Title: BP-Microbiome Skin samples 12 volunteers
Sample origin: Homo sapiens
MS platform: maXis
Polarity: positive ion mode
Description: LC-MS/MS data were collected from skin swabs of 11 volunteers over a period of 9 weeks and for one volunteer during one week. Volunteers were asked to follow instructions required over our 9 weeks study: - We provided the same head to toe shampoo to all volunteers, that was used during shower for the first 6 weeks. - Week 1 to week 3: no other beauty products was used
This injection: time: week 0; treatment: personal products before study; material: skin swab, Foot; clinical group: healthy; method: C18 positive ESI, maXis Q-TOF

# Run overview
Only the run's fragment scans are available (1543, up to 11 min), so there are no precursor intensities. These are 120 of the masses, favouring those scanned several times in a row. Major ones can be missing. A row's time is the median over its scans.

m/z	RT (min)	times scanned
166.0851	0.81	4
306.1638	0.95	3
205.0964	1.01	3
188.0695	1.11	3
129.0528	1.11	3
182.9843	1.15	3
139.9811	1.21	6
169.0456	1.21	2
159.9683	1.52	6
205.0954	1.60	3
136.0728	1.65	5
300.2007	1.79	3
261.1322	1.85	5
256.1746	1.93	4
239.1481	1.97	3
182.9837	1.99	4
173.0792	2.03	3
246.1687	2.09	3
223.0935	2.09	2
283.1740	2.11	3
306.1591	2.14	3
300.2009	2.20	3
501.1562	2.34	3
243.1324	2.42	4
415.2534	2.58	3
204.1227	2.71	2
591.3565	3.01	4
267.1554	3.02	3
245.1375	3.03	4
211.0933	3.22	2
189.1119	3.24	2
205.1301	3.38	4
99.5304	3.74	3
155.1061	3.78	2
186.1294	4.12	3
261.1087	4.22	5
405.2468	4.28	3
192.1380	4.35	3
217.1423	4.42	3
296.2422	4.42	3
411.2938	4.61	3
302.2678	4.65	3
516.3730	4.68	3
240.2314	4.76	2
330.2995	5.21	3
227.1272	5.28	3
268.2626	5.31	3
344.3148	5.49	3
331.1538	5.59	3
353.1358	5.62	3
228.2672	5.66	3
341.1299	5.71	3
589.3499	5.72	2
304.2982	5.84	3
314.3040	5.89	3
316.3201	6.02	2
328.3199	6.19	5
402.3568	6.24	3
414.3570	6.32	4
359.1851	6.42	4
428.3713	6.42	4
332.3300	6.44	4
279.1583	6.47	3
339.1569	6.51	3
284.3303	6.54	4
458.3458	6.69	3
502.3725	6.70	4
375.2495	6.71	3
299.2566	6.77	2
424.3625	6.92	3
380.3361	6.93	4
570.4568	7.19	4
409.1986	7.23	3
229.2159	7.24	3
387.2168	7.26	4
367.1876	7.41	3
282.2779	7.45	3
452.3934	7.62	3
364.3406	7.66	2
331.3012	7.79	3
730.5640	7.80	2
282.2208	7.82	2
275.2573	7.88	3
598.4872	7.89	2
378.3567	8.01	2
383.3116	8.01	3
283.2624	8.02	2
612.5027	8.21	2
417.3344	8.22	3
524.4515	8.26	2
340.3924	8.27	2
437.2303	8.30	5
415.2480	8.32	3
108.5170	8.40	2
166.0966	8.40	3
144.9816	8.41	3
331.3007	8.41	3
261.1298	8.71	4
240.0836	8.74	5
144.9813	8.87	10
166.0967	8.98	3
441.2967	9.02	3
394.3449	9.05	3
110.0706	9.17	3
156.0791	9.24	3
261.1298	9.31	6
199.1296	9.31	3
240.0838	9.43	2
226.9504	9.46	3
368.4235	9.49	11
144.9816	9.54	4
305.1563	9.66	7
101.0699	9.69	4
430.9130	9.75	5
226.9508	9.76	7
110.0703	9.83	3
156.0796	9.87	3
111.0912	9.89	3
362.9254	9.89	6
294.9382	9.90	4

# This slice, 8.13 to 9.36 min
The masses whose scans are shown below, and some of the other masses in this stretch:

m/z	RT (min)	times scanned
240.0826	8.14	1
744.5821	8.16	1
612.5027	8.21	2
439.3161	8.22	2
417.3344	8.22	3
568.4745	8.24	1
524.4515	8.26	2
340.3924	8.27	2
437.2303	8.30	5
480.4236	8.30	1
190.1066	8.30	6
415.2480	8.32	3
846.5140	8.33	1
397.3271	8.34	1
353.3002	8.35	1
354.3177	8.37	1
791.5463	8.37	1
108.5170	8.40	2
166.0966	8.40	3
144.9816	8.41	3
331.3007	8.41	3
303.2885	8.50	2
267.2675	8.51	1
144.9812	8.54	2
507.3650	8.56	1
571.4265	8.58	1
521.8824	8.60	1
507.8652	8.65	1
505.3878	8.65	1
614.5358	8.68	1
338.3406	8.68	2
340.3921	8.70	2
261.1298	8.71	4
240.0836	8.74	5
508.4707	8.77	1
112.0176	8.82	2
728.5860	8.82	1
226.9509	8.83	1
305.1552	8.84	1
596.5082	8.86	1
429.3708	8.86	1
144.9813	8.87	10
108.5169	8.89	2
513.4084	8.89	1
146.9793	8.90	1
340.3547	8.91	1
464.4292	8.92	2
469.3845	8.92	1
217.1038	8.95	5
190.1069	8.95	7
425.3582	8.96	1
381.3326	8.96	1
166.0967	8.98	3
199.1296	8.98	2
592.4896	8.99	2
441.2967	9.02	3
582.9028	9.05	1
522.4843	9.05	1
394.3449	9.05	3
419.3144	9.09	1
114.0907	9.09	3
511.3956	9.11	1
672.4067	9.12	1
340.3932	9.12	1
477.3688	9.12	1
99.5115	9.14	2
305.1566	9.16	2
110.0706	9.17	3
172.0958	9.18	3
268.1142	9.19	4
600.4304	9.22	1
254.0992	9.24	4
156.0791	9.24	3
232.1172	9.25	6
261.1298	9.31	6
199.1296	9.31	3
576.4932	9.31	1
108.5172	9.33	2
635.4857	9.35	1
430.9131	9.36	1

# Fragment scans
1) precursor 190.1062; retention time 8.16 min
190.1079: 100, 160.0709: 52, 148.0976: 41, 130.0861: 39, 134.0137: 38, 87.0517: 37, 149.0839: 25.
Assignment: Ion formula probably C8H16NO4+. This scan alone may not settle the call.

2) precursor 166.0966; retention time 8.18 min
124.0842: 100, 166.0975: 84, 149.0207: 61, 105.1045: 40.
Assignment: Ion formula probably C8H12N3O+. This scan alone may not settle the call.

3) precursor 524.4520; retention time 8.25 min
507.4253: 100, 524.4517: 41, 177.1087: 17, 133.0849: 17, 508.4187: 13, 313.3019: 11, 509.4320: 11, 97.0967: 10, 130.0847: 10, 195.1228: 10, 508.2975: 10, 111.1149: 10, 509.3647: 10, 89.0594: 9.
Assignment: Ion formula probably C28H62NO7+.
Candidates for C28H58O7 [M+NH4]+, with the chance of each:
CCCCCCCCCCCCCCCCOCCOCCOCCOCCOCCOCCO 0.40
not listed 0.60
Assigned peaks:
195.1228: C8H19O5+
507.4253: C28H59O7+ (NH3 lost)
508.4187: C27H58NO7+ (CH4 lost)
524.4517: C28H62NO7+ (precursor)

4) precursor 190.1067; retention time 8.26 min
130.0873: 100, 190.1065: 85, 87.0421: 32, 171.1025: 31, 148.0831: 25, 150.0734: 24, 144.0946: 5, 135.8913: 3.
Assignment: Ion formula probably C8H16NO4+.

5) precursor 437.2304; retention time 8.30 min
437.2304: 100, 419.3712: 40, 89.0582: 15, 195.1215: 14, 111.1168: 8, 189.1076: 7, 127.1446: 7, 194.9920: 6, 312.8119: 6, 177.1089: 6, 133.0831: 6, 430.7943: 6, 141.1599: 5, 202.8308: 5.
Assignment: Small ions: 111.1168 C8H15+, 89.0582 C4H9O2+. Often a marker: 89.0582 (polyethylene glycol unit); isomers are possible.

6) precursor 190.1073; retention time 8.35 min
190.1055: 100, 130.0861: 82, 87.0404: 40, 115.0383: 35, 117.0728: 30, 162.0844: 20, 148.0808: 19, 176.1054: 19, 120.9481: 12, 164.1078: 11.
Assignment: Ion formula probably C8H16NO4+.

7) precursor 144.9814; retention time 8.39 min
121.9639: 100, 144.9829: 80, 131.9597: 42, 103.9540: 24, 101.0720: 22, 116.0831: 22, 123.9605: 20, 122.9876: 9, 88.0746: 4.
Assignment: Likely inorganic or metal-containing ion.

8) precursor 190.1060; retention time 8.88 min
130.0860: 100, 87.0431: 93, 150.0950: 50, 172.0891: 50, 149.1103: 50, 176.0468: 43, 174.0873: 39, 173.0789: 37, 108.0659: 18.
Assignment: Losses from the precursor: NH3 to 173.0789. Small ions: 87.0431 C4H7O2+.

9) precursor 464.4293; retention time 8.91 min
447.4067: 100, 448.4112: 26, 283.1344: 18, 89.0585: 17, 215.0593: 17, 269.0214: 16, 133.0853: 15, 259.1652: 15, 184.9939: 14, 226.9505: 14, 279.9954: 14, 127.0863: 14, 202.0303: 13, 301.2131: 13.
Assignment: Ion formula probably C26H58NO5+. This scan alone may not settle the call. Much of the strong signal is not assigned to this ion.

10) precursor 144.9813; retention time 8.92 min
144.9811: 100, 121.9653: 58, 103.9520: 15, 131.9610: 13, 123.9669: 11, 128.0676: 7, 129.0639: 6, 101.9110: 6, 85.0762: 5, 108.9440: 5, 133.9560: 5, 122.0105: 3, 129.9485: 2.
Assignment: Likely inorganic or metal-containing ion.

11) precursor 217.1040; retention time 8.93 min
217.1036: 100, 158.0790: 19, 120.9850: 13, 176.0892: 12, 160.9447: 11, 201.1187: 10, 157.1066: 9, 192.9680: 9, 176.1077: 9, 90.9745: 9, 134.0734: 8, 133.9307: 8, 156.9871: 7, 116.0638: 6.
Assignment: Likely inorganic or metal-containing ion. This scan alone may not settle the call.

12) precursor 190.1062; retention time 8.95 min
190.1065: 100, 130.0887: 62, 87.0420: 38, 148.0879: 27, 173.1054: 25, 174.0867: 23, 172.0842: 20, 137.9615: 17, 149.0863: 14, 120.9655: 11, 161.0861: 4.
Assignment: Ion formula probably C8H16NO4+. This scan alone may not settle the call.

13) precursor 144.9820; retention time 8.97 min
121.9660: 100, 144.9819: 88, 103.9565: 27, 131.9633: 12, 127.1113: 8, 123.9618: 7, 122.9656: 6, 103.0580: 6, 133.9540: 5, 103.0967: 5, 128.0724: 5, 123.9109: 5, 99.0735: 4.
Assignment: Likely inorganic or metal-containing ion.

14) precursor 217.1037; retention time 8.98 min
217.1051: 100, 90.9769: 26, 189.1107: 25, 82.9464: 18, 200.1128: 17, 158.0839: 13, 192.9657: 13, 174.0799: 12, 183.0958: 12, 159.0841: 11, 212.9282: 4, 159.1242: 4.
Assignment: Likely inorganic or metal-containing ion. This scan alone may not settle the call.

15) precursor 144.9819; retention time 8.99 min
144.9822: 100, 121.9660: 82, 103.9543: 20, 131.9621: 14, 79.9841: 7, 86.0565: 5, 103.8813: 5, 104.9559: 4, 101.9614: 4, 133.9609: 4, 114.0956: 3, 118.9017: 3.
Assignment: Likely inorganic or metal-containing ion.

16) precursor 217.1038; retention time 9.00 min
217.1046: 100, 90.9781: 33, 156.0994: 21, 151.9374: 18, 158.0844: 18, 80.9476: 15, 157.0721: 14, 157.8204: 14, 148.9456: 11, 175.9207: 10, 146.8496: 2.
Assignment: Likely inorganic or metal-containing ion. This scan alone may not settle the call.

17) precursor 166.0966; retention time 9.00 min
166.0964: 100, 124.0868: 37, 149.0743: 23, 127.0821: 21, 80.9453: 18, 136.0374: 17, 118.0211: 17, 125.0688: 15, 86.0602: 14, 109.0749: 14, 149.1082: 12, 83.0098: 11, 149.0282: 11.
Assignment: The ion is C8H12N3O+. This scan alone may not settle the call.

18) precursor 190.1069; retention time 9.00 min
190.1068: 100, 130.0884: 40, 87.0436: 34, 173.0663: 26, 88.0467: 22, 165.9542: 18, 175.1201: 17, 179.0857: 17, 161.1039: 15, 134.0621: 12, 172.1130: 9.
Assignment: Ion formula probably C8H16NO4+. This scan alone may not settle the call.

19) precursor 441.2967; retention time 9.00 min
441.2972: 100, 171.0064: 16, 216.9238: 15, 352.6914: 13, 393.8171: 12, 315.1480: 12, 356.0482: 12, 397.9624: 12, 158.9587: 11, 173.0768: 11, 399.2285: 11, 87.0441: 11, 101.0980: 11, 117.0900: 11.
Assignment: Ion formula probably C26H42NaO4+. This ion alone may not settle the call.

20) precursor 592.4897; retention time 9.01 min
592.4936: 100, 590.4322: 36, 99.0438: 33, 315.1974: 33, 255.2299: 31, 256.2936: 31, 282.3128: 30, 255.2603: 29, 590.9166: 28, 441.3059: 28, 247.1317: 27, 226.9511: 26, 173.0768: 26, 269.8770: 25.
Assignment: Ion formula probably C34H67NNaO5+. This ion alone may not settle the call. Much of the strong signal is not assigned to this ion.

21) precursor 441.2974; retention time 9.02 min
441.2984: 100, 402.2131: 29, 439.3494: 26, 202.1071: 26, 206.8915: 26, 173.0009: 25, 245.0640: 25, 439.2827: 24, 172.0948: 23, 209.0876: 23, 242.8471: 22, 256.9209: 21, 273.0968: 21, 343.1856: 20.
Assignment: Ion formula probably C26H42NaO4+. This ion alone may not settle the call. Much of the strong signal is not assigned to this ion.

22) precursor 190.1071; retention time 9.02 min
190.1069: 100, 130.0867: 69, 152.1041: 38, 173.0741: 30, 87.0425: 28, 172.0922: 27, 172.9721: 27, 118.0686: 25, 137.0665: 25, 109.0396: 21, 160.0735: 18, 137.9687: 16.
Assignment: Ion formula probably C8H16NO4+.

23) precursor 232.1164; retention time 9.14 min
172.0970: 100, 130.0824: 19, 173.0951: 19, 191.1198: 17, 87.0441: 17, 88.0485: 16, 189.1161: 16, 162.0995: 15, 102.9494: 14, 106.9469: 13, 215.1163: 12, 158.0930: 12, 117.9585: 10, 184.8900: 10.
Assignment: Ion formula probably C10H18NO5+. This scan alone may not settle the call.

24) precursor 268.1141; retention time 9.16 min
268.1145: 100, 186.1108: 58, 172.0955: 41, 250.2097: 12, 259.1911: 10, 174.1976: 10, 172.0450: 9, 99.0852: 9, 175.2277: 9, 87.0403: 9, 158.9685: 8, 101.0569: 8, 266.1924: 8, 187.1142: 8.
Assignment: Ion C11H19NNaO5+, likely [M+Na]+ of C11H19NO5; structure open. This scan alone may not settle the call.
Candidates for C11H19NO5 [M+Na]+, with the chance of each:
CCC(=O)OCCN(CCOC(C)=O)C(C)=O (in silico) 0.08
2-[formyl(2-propanoyloxyethyl)amino]ethyl propanoate, CCC(=O)OCCN(C=O)CCOC(=O)CC 0.07
not listed 0.85

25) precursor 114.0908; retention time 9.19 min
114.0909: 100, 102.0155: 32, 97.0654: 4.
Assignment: Ion formula probably C6H12NO+. This scan alone may not settle the call.

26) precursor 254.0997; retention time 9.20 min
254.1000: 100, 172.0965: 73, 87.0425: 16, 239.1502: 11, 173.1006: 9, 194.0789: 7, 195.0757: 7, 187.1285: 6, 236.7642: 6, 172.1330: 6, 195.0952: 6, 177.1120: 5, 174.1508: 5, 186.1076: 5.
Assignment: Ion formula probably C10H17NNaO5+.
Candidates for C10H17NO5 [M+Na]+, with the chance of each:
2-[acetyl(2-acetyloxyethyl)amino]ethyl acetate, CC(=O)OCCN(CCOC(C)=O)C(C)=O 0.38
not listed 0.62
Assigned peaks:
172.0965: C8H14NO3+ (C2H3NaO2 lost)
177.1120: C8H17O4+ (C2NNaO lost)
194.0789: C8H13NNaO3+ (C2H4O2 lost)
254.1000: C10H17NNaO5+ (precursor)

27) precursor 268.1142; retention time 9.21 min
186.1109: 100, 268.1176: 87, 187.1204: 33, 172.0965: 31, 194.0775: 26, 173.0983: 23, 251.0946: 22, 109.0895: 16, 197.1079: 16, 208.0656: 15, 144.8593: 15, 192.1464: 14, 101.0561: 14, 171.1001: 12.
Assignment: Ion C11H19NNaO5+, likely [M+Na]+ of C11H19NO5; structure open. Likely class: Carboxylic acids and derivatives. This scan alone may not settle the call.
Candidates for C11H19NO5 [M+Na]+, with the chance of each:
CCC(=O)OCCN(CCOC(C)=O)C(C)=O (in silico) 0.09
2-[formyl(2-propanoyloxyethyl)amino]ethyl propanoate, CCC(=O)OCCN(C=O)CCOC(=O)CC 0.08
not listed 0.83
Assigned peaks:
172.0965: C8H14NO3+ (C3H5NaO2 lost)
194.0775: C8H13NNaO3+ (C3H6O2 lost)
268.1176: C11H19NNaO5+ (precursor)

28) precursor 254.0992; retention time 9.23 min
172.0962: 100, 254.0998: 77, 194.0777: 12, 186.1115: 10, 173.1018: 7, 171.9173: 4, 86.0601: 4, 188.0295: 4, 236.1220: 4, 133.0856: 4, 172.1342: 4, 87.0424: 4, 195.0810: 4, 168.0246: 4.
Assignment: Tentatively 2-[acetyl(2-acetyloxyethyl)amino]ethyl acetate, CC(=O)OCCN(CCOC(C)=O)C(C)=O (C10H17NO5, [M+Na]+). Likely class: Carboxylic acids and derivatives. This scan alone may not settle the call.
Candidates for C10H17NO5 [M+Na]+, with the chance of each:
2-[acetyl(2-acetyloxyethyl)amino]ethyl acetate, CC(=O)OCCN(CCOC(C)=O)C(C)=O 0.55
not listed 0.45
Assigned peaks:
86.0601: C4H8NO+
133.0856: C6H13O3+
172.0962: C8H14NO3+ (C2H3NaO2 lost)
194.0777: C8H13NNaO3+ (C2H4O2 lost)
254.0998: C10H17NNaO5+ (precursor)

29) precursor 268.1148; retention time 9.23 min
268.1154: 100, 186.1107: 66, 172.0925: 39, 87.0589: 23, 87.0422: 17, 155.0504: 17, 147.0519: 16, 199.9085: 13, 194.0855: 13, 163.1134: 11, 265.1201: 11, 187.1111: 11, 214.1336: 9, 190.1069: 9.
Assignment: The ion is C11H19NNaO5+. This scan alone may not settle the call.

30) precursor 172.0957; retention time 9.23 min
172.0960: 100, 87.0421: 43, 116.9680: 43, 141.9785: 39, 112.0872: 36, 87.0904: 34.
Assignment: Ion formula probably C8H14NO3+. This scan alone may not settle the call.

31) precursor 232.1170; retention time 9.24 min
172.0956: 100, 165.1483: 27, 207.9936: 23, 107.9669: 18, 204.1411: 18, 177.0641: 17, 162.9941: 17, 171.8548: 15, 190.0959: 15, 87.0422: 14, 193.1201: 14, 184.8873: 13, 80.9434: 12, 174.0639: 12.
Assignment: Ion formula probably C10H18NO5+. This scan alone may not settle the call.

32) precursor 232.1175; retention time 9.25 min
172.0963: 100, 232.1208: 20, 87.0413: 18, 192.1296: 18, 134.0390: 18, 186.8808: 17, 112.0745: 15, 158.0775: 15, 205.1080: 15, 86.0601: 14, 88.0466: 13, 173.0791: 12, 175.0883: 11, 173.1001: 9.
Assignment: Ion formula probably C10H18NO5+. This scan alone may not settle the call.
Candidates for C10H17NO5 [M+H]+, with the chance of each:
2-[acetyl(2-acetyloxyethyl)amino]ethyl acetate, CC(=O)OCCN(CCOC(C)=O)C(C)=O 0.14
not listed 0.86
Assigned peaks:
86.0601: C4H8NO+
112.0745: C6H10NO+
172.0963: C8H14NO3+ (C2H4O2 lost)
173.0791: C8H13O4+ (C2H5NO lost)
205.1080: C9H17O5+ (HCN lost)

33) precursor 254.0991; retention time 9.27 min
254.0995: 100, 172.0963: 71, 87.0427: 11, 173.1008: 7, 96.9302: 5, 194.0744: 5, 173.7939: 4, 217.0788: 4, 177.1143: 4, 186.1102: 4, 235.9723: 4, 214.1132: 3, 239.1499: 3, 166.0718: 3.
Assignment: Ion formula probably C10H17NNaO5+. This ion alone may not settle the call.
Assigned peaks:
87.0427: C4H7O2+
166.0718: C5H12NO5+ (C5H5Na lost)
172.0963: C8H14NO3+ (C2H3NaO2 lost)
254.0995: C10H17NNaO5+ (precursor)

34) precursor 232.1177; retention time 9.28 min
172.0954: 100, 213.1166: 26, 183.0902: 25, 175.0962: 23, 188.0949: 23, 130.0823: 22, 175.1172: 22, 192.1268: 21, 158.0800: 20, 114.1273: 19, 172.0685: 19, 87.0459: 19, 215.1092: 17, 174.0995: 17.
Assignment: Ion formula probably C10H18NO5+. This scan alone may not settle the call.

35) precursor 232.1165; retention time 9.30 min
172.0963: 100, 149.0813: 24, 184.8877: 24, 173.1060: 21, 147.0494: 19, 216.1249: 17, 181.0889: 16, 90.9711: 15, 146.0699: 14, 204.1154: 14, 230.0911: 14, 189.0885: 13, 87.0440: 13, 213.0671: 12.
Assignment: Ion formula probably C10H18NO5+. This scan alone may not settle the call.

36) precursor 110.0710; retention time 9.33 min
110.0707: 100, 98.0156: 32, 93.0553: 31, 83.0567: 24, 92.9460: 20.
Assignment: Ion formula probably C5H8N3+. This scan alone may not settle the call.

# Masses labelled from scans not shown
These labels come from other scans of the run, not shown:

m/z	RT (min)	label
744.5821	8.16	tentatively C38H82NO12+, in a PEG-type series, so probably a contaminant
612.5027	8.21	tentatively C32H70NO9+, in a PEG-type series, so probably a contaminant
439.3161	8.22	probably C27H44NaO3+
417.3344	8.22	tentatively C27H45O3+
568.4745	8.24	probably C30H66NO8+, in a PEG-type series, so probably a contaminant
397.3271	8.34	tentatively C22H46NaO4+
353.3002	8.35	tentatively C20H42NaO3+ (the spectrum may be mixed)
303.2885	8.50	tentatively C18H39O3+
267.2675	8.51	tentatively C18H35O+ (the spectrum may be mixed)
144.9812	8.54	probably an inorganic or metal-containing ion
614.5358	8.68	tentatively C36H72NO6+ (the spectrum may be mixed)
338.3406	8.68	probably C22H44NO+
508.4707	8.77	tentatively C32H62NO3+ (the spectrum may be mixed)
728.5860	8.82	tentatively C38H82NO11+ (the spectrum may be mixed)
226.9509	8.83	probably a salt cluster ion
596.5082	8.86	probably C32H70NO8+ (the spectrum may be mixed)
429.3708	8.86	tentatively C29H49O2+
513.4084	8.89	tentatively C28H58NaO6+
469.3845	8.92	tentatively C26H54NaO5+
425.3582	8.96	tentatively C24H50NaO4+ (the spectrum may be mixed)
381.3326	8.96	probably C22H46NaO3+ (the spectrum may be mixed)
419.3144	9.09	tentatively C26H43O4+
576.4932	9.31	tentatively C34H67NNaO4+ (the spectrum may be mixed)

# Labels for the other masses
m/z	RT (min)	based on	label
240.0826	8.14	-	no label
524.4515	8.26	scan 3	tentatively C28H62NO7+, in a PEG-type series, so probably a contaminant
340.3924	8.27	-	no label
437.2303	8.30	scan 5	no label
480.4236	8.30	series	probably a PEG-type polymer or detergent, one of a series with steps of C2H4O
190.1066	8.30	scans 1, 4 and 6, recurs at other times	tentatively C8H16NO4+ (perhaps background, or a peak's tail)
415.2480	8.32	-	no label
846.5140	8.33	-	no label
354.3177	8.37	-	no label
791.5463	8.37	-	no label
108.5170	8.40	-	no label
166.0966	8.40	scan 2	tentatively C8H12N3O+
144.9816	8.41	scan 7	probably an inorganic or metal-containing ion
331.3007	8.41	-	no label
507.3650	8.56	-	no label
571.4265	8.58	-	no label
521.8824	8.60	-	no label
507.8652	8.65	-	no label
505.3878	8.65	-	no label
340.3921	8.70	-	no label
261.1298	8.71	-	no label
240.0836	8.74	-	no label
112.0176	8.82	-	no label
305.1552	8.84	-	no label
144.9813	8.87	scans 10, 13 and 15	probably an inorganic or metal-containing ion
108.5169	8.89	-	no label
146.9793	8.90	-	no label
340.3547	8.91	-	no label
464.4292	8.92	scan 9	tentatively C26H58NO5+ (the spectrum may be mixed)
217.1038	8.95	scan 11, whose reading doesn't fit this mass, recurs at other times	no label (perhaps background, or a peak's tail)
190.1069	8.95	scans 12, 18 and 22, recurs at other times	tentatively C8H16NO4+ (perhaps background, or a peak's tail)
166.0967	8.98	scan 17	probably C8H12N3O+
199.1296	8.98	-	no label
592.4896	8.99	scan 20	tentatively C34H67NNaO5+ (the spectrum may be mixed)
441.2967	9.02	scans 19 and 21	tentatively C26H42NaO4+
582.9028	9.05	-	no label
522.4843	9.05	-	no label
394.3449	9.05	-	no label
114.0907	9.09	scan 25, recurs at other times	tentatively C6H12NO+ (perhaps background, or a peak's tail)
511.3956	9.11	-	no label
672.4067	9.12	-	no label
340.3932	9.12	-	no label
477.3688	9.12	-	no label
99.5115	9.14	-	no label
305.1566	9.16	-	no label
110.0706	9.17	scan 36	tentatively C5H8N3+
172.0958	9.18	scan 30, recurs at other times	tentatively C8H14NO3+ (perhaps background, or a peak's tail)
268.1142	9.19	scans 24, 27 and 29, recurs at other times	probably C11H19NO5 [M+Na]+ (perhaps background, or a peak's tail)
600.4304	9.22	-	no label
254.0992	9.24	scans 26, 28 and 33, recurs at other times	tentatively 2-[acetyl(2-acetyloxyethyl)amino]ethyl acetate, C10H17NO5 [M+Na]+, usually a lab contaminant (perhaps background, or a peak's tail)
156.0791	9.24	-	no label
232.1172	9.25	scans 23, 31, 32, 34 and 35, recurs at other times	tentatively C10H18NO5+ (perhaps background, or a peak's tail)
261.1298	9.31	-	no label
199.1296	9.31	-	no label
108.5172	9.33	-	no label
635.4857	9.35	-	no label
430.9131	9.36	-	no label